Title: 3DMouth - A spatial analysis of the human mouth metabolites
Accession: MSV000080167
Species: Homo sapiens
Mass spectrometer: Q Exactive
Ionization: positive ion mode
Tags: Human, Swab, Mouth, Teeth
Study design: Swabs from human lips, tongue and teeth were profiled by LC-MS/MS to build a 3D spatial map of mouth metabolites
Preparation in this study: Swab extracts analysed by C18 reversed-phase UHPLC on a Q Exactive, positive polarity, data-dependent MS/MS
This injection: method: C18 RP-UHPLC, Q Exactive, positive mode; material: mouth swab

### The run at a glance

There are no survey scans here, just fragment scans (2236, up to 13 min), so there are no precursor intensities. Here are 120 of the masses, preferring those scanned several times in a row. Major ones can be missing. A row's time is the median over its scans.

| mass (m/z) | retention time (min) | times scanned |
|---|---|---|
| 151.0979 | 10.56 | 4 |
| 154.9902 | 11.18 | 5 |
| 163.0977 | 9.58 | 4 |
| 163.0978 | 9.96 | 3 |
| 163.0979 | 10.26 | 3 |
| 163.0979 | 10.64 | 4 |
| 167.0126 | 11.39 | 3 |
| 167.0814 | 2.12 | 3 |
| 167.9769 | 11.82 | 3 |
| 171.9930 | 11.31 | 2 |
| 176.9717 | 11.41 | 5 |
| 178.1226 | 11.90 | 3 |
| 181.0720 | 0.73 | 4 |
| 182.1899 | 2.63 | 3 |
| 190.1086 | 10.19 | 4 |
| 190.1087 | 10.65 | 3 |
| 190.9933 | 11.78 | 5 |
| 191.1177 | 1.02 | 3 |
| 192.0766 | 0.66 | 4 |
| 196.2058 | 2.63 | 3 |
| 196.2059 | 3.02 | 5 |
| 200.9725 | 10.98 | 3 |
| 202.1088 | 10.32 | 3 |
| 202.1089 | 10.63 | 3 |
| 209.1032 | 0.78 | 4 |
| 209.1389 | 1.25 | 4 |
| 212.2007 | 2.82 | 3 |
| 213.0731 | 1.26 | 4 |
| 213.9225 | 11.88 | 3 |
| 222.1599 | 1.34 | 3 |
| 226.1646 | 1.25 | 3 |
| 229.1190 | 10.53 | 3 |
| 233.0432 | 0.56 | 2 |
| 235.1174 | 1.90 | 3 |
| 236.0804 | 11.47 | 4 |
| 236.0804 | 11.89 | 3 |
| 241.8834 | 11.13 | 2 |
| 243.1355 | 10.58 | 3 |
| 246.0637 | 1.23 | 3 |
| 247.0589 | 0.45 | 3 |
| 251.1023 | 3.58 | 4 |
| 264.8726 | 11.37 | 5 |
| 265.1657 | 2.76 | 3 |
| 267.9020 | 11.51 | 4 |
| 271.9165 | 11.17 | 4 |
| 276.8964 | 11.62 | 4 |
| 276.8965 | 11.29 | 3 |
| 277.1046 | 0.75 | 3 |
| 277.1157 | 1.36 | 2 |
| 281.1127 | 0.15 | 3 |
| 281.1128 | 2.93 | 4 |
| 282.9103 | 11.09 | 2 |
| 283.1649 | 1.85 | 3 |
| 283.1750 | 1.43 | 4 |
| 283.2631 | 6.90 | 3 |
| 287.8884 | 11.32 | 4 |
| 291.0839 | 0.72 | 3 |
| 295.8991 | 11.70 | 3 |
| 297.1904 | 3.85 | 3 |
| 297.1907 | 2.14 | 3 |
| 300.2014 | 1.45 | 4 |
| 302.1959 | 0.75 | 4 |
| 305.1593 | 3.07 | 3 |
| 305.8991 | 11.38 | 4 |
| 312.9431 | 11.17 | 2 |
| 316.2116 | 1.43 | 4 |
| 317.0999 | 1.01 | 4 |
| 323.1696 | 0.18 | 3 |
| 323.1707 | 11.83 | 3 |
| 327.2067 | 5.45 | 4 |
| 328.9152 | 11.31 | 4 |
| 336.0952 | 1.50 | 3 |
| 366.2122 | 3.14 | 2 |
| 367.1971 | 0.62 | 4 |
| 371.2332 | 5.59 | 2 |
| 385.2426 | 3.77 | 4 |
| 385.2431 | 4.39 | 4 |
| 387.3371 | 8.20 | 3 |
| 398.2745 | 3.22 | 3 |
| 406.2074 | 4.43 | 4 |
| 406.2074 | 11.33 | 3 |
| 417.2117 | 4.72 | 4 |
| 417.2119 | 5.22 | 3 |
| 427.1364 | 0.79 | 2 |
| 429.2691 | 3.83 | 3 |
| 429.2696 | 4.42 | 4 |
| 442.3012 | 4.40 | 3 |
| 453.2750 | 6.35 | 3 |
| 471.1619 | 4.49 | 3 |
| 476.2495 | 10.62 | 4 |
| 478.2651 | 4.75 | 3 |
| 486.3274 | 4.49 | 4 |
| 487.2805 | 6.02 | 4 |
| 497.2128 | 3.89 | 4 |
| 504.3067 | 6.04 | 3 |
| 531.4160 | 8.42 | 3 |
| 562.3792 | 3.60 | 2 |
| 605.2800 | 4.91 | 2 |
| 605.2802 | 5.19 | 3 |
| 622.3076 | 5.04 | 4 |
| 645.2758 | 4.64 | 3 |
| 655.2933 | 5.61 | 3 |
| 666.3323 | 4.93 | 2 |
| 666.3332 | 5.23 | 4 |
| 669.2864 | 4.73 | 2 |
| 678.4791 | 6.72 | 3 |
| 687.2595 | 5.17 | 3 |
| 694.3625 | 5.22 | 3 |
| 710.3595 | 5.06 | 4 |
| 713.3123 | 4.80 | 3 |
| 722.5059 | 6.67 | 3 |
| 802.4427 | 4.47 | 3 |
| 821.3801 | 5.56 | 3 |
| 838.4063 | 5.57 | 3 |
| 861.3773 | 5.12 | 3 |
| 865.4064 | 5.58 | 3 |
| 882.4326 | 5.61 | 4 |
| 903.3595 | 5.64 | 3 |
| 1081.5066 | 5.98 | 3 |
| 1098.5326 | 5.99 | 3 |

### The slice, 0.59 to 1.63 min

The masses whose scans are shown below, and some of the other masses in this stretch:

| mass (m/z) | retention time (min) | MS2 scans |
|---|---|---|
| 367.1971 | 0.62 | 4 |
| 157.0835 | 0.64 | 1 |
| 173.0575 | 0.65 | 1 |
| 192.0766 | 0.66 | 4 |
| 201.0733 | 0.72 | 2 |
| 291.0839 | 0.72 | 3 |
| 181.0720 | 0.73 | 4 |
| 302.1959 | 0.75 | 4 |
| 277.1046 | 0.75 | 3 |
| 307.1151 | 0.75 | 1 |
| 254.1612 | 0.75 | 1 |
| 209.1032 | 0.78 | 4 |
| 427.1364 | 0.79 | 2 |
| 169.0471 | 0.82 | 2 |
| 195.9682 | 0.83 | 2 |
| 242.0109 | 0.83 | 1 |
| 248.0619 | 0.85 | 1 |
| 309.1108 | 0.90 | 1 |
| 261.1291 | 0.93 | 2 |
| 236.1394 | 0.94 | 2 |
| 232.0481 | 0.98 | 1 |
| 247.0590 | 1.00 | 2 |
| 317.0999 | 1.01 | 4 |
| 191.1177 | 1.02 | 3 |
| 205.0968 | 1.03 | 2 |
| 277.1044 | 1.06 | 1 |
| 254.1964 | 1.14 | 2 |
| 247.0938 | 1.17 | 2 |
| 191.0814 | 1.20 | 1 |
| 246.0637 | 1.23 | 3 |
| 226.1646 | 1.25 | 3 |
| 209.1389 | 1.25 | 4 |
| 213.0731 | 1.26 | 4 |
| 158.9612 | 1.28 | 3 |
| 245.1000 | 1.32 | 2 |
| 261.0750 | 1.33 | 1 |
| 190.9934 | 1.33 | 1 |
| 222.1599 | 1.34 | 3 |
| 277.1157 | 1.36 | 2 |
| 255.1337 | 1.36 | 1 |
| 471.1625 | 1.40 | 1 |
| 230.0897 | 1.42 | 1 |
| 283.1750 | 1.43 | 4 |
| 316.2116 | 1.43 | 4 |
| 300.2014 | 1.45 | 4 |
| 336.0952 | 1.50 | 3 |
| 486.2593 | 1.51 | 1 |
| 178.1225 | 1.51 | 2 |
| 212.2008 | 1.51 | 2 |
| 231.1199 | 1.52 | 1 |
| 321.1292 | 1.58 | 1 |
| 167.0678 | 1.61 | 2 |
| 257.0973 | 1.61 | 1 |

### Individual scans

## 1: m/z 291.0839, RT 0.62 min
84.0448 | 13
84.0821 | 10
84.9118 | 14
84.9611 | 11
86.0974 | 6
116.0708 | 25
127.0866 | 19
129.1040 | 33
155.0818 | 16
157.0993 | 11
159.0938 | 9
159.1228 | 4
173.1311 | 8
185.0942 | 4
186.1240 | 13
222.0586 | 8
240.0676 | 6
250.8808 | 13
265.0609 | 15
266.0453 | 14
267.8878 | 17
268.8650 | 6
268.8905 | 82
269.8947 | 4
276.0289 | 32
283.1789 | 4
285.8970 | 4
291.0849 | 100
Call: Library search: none. No confident formula. Low-mass fragments fit 116.0708 C5H10NO2+, 86.0974 C5H12N+, 84.0821 C5H10N+, 84.0448 C4H6NO+.

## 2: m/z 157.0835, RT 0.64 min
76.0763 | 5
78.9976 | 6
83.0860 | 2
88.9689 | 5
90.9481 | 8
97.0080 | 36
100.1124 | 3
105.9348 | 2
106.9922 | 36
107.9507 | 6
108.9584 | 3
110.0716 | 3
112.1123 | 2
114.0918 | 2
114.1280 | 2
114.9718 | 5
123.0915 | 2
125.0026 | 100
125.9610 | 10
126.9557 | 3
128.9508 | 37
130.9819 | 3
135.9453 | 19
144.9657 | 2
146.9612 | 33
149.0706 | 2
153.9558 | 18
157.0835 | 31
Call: Best ion formula, uncertain: C6H14NaO3+. The call may need more than this one scan. Much of the strong signal is not assigned to this ion.

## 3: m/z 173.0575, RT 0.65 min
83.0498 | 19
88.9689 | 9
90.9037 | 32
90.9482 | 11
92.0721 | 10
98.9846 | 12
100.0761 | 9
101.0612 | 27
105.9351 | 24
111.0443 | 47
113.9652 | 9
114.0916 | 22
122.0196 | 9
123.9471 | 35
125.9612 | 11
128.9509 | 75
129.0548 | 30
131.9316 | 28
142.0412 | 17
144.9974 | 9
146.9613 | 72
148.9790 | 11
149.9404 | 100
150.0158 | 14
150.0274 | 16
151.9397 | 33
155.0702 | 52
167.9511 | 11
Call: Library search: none. No confident formula. Low-mass fragments fit 101.0612 C5H9O2+.

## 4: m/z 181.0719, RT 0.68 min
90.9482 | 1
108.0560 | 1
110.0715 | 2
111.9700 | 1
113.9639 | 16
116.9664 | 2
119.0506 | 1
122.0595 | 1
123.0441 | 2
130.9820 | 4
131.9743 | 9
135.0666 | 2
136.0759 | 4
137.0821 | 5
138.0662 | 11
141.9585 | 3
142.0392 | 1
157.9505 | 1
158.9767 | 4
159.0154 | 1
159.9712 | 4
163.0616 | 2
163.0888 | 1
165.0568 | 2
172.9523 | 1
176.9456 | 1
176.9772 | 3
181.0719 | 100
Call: Fragments: 138.0662 C6H8N3O+, 137.0821 C6H9N4+, 110.0715 C5H8N3+. Ion formula C7H9N4O2+; adduct and structure open.

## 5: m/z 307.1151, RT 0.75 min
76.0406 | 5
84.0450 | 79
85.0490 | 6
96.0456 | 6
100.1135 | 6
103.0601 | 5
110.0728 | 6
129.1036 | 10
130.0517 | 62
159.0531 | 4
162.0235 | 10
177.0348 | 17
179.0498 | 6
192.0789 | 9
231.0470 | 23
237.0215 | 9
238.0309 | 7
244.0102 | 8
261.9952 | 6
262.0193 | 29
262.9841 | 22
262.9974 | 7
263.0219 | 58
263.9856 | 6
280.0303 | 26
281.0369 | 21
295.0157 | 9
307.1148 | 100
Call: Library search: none. No confident formula. Low-mass fragments fit 129.1036 C6H13N2O+, 100.1135 C6H14N+, 96.0456 C5H6NO+, 84.0450 C4H6NO+, 76.0406 C2H6NO2+.

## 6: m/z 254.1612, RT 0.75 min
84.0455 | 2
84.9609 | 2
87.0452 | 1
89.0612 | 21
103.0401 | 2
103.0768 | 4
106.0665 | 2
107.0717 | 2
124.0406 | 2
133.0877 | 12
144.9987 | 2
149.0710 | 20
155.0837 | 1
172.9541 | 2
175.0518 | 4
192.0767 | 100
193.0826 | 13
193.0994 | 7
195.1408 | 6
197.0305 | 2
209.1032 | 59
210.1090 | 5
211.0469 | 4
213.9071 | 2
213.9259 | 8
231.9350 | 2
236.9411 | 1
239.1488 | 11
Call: Best ion formula, uncertain: C10H24NO6+. The call may need more than this one scan. Much of the strong signal is not assigned to this ion.

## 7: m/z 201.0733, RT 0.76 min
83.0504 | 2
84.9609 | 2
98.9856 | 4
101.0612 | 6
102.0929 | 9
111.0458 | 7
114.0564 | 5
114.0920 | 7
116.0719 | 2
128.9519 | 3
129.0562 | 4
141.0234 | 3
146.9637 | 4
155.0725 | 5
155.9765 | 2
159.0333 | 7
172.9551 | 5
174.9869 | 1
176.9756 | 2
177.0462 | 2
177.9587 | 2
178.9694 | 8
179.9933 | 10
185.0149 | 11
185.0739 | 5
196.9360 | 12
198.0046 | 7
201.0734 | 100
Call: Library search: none. No confident formula. Low-mass fragments fit 101.0612 C5H9O2+.

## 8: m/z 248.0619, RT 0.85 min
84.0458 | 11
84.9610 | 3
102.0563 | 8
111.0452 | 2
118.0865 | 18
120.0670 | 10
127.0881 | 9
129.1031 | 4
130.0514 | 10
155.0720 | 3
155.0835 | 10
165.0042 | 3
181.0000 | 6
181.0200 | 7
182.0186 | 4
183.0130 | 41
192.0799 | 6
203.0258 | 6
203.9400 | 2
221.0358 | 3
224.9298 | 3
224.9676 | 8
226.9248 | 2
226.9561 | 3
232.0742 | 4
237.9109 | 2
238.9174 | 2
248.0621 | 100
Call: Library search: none. No confident formula. Low-mass fragments fit 102.0563 C4H8NO2+, 84.0458 C4H6NO+.

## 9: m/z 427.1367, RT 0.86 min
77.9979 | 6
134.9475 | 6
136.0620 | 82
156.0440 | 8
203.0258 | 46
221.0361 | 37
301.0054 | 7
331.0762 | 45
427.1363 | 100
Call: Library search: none. Candidate ion formulas, none certain: C18H23N2O10+, score 0.20.

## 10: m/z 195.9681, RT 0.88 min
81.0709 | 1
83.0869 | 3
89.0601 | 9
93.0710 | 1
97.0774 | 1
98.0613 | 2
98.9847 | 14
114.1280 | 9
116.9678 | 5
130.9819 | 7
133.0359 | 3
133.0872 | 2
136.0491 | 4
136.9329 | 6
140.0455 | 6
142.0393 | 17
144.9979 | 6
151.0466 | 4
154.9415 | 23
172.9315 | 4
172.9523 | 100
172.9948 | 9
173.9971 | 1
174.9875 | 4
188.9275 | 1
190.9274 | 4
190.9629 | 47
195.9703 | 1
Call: Reads as inorganic or metal-containing ion. A better scan would help confirm this.

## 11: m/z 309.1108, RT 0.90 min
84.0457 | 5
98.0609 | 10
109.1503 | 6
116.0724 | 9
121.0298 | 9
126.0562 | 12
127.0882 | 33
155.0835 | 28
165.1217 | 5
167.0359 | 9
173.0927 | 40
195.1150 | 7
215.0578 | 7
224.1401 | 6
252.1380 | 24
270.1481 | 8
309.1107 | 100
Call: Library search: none. No confident formula. Low-mass fragments fit 127.0882 C6H11N2O+, 126.0562 C6H8NO2+, 98.0609 C5H8NO+, 84.0457 C4H6NO+.

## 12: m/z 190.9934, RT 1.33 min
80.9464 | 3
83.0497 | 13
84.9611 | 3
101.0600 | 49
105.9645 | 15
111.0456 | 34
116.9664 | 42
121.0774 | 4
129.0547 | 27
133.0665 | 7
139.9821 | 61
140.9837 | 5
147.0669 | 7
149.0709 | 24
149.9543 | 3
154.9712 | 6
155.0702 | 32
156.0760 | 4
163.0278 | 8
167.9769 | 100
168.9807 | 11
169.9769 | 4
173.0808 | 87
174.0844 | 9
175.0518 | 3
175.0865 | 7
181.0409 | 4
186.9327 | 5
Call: Reads as inorganic or metal-containing ion. A better scan would help confirm this.

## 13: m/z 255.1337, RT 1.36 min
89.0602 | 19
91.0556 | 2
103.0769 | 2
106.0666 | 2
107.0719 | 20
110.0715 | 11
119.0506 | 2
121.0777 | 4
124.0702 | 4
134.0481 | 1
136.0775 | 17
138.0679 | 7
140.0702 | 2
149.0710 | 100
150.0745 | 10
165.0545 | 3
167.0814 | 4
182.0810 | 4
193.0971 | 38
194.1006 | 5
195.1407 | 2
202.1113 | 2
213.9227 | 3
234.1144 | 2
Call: Peaks explained: 193.0971 C10H13N2O2+, 149.0710 C8H9N2O+. Tentatively Cc1ccc(NC(=O)OCCOCCO)cc1N or a related isomer (C12H18N2O4, [M+H]+).
Ranked candidates for C12H18N2O4 [M+H]+:
- Cc1ccc(NC(=O)OCCOCCO)cc1N, p=39%
- Cc1ccc(N)cc1NC(=O)OCCOCCO, p=21%
- Cc1c(N)cccc1NC(=O)OCCOCCO, p=15%
- none of these, p=25%

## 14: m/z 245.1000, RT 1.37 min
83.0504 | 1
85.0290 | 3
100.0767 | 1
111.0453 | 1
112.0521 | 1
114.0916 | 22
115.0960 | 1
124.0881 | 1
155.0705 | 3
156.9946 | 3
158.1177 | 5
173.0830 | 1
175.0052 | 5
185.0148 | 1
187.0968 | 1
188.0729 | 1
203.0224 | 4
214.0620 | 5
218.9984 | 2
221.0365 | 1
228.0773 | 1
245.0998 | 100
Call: Best ion formula, uncertain: C10H14N4NaO2+. A better scan would help confirm this.

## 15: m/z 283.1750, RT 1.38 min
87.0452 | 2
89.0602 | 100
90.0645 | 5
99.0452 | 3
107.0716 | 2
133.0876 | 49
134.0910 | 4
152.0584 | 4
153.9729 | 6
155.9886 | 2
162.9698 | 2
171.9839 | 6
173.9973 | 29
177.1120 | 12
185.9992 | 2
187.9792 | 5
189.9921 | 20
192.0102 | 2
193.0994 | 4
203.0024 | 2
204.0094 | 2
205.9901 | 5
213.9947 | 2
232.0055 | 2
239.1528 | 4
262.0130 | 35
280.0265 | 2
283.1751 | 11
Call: Fragment formulas: 177.1120 C8H17O4+, 89.0602 C4H9O2+. [M+H]+ of C12H26O7; best candidate, uncertain: Hexaethylene glycol, OCCOCCOCCOCCOCCOCCO. Much of the strong signal is not assigned to this ion.

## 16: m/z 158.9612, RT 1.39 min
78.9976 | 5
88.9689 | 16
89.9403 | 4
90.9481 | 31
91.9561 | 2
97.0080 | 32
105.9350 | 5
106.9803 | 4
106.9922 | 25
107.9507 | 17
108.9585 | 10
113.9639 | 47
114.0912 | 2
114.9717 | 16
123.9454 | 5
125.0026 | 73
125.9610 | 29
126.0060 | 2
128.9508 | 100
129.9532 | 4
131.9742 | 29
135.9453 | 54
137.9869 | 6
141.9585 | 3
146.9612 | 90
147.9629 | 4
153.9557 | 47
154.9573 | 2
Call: Reads as inorganic or metal-containing ion.

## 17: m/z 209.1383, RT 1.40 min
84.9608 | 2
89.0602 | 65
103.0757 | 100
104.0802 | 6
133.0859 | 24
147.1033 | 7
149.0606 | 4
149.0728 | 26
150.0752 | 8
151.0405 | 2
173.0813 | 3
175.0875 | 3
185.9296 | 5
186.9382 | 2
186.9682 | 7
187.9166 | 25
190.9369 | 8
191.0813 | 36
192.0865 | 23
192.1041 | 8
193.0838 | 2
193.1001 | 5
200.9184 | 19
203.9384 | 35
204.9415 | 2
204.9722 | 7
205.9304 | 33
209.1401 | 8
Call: Assigned ions: 103.0757 C5H11O2+, 89.0602 C4H9O2+. Tentatively COCCOCCOCCOCCO or a related isomer (C9H20O5, [M+H]+).

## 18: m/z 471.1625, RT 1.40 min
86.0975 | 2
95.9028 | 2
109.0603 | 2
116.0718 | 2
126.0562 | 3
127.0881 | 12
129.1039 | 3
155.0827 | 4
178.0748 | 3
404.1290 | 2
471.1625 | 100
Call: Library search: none. No confident formula. Low-mass fragments fit 127.0881 C6H11N2O+, 126.0562 C6H8NO2+, 116.0718 C5H10NO2+, 86.0975 C5H12N+.

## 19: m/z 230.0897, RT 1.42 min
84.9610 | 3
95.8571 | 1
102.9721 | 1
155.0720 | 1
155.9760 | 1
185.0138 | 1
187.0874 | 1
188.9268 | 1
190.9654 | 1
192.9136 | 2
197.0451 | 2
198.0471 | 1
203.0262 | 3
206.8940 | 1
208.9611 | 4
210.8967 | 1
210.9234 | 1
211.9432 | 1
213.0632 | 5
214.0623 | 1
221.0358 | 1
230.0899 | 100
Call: Ion formula C10H13N3NaO2+; adduct and structure open. This ion alone may not settle the call.

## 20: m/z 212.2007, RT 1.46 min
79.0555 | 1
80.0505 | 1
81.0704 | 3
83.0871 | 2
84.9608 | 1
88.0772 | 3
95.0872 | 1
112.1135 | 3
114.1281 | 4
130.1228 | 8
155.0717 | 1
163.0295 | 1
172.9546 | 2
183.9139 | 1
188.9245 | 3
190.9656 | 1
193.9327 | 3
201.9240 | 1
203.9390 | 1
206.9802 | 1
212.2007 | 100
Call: Fragment formulas: 130.1228 C7H16NO+, 114.1281 C7H16N+, 112.1135 C7H14N+, 81.0704 C6H9+. C13H26NO+; most likely C13H25NO as [M+H]+. No structure assigned.

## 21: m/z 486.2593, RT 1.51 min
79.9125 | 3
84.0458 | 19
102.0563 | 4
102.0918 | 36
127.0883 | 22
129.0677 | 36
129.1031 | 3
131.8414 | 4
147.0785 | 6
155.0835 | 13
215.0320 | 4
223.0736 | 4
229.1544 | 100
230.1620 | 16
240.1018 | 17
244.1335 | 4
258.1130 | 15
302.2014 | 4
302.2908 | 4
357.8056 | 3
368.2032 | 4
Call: Peaks explained: 240.1018 C15H14NO2+, 229.1544 C11H21N2O3+, 102.0918 C5H12NO+, 84.0458 C4H6NO+. C21H36N5O8+; most likely C21H35N5O8 as [M+H]+. No structure assigned.
Ranked candidates for C21H35N5O8 [M+H]+:
- CCC(C)C(NC(=O)C1CCCN1C(=O)C(CCC(N)=O)NC(=O)C(N)CCC(=O)O)C(=O)O (in silico), p=5%
- CC(C)CC(NC(=O)C1CCCN1C(=O)C(CCC(N)=O)NC(=O)C(N)CCC(=O)O)C(=O)O (in silico), p=5%
- none of these, p=90%

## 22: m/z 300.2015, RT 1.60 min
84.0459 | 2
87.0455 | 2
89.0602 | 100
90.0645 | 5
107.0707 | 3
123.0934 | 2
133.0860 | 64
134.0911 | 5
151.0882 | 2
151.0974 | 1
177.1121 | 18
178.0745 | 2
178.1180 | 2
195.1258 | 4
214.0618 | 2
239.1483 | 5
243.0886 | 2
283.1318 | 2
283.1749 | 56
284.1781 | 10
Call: This mass peaks at the same time as that of scan 15, and the two masses fit one molecule, C12H26O7, as [M+H]+ there and [M+NH4]+ here. Fragment formulas: 283.1749 C12H27O7+, 239.1483 C10H23O6+, 89.0602 C4H9O2+. C12H26O7, seen as [M+NH4]+; assigned to Hexaethylene glycol, OCCOCCOCCOCCOCCOCCO. Likely class: Organooxygen compounds.
Ranked candidates for C12H26O7 [M+NH4]+:
- Hexaethylene glycol, OCCOCCOCCOCCOCCOCCO, p=93%
- none of these, p=7%

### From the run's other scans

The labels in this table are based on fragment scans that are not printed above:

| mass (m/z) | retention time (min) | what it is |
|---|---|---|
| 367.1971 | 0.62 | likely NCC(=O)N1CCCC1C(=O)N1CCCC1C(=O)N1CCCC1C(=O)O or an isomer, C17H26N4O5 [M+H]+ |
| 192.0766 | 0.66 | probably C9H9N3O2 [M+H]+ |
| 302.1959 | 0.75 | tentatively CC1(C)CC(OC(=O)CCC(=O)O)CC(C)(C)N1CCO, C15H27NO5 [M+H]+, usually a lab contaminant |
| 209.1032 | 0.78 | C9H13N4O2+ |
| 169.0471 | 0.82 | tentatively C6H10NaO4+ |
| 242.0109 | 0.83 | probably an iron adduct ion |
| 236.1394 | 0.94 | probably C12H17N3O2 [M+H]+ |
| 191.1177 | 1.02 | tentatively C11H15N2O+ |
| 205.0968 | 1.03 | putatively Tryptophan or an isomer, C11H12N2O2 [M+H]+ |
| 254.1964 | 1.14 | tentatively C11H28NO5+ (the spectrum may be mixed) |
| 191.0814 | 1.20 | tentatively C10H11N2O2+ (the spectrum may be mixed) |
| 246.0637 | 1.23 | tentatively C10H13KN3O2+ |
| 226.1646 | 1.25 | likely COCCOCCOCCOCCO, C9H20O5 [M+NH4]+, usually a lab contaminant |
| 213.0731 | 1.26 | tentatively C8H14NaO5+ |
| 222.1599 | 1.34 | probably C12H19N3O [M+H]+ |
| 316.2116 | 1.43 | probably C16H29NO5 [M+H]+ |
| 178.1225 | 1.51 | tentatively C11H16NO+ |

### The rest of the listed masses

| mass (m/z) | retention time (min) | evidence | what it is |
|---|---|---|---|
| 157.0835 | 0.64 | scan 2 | tentatively C6H14NaO3+ (the spectrum may be mixed) |
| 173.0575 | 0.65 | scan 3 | unknown |
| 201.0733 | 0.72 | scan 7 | unknown |
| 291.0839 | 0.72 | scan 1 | unknown |
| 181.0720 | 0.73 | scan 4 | probably C7H9N4O2+ |
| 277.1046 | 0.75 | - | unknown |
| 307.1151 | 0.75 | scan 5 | unknown |
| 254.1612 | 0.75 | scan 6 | tentatively C10H24NO6+ (the spectrum may be mixed) |
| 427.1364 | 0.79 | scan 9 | unknown |
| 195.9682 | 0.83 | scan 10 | probably an inorganic or metal-containing ion |
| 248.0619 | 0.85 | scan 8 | unknown |
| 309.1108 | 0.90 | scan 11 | unknown |
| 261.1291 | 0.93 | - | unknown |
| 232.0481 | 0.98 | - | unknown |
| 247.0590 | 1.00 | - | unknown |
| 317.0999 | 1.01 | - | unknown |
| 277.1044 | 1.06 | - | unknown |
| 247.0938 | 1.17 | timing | probably [M+K]+ of the molecule that gives 226.1646 (likely COCCOCCOCCOCCO), usually a lab contaminant |
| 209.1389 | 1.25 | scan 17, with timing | probably [M+H]+ of the molecule that gives 226.1646 (likely COCCOCCOCCOCCO), usually a lab contaminant |
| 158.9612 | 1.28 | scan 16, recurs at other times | probably an inorganic or metal-containing ion (perhaps background, or a peak's tail) |
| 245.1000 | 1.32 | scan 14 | tentatively C10H14N4NaO2+ |
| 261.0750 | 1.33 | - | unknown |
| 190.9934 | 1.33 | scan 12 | probably an inorganic or metal-containing ion |
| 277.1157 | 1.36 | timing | probably [M+Na]+ of the molecule that gives 255.1337 (tentatively Cc1ccc(NC(=O)OCCOCCO)cc1N or an isomer) |
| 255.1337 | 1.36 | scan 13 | tentatively Cc1ccc(NC(=O)OCCOCCO)cc1N or an isomer, C12H18N2O4 [M+H]+ |
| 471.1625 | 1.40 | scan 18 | unknown |
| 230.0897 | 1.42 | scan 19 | probably C10H13N3NaO2+ |
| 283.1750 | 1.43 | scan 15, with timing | probably [M+H]+ of the molecule that gives 300.2014 (Hexaethylene glycol), usually a lab contaminant |
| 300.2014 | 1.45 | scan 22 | Hexaethylene glycol, C12H26O7 [M+NH4]+, usually a lab contaminant |
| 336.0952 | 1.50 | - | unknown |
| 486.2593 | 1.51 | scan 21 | probably C21H35N5O8 [M+H]+ |
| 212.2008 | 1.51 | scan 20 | probably C13H25NO [M+H]+ |
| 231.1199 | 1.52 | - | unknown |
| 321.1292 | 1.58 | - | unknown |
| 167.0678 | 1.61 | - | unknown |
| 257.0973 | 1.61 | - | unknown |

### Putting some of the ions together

- At 1.25 min, 3 masses probably come from one molecule, likely COCCOCCOCCOCCO (C9H20O5), usually a lab contaminant: 226.1646 [M+NH4]+, 209.1389 [M+H]+ and 247.0938 [M+K]+.
- At 1.36 min, 2 masses probably come from one molecule, tentatively Cc1ccc(NC(=O)OCCOCCO)cc1N or an isomer (C12H18N2O4): 255.1337 [M+H]+ and 277.1157 [M+Na]+.
- At 1.45 min, 2 masses probably come from one molecule, Hexaethylene glycol (C12H26O7), usually a lab contaminant: 300.2014 [M+NH4]+ and 283.1750 [M+H]+.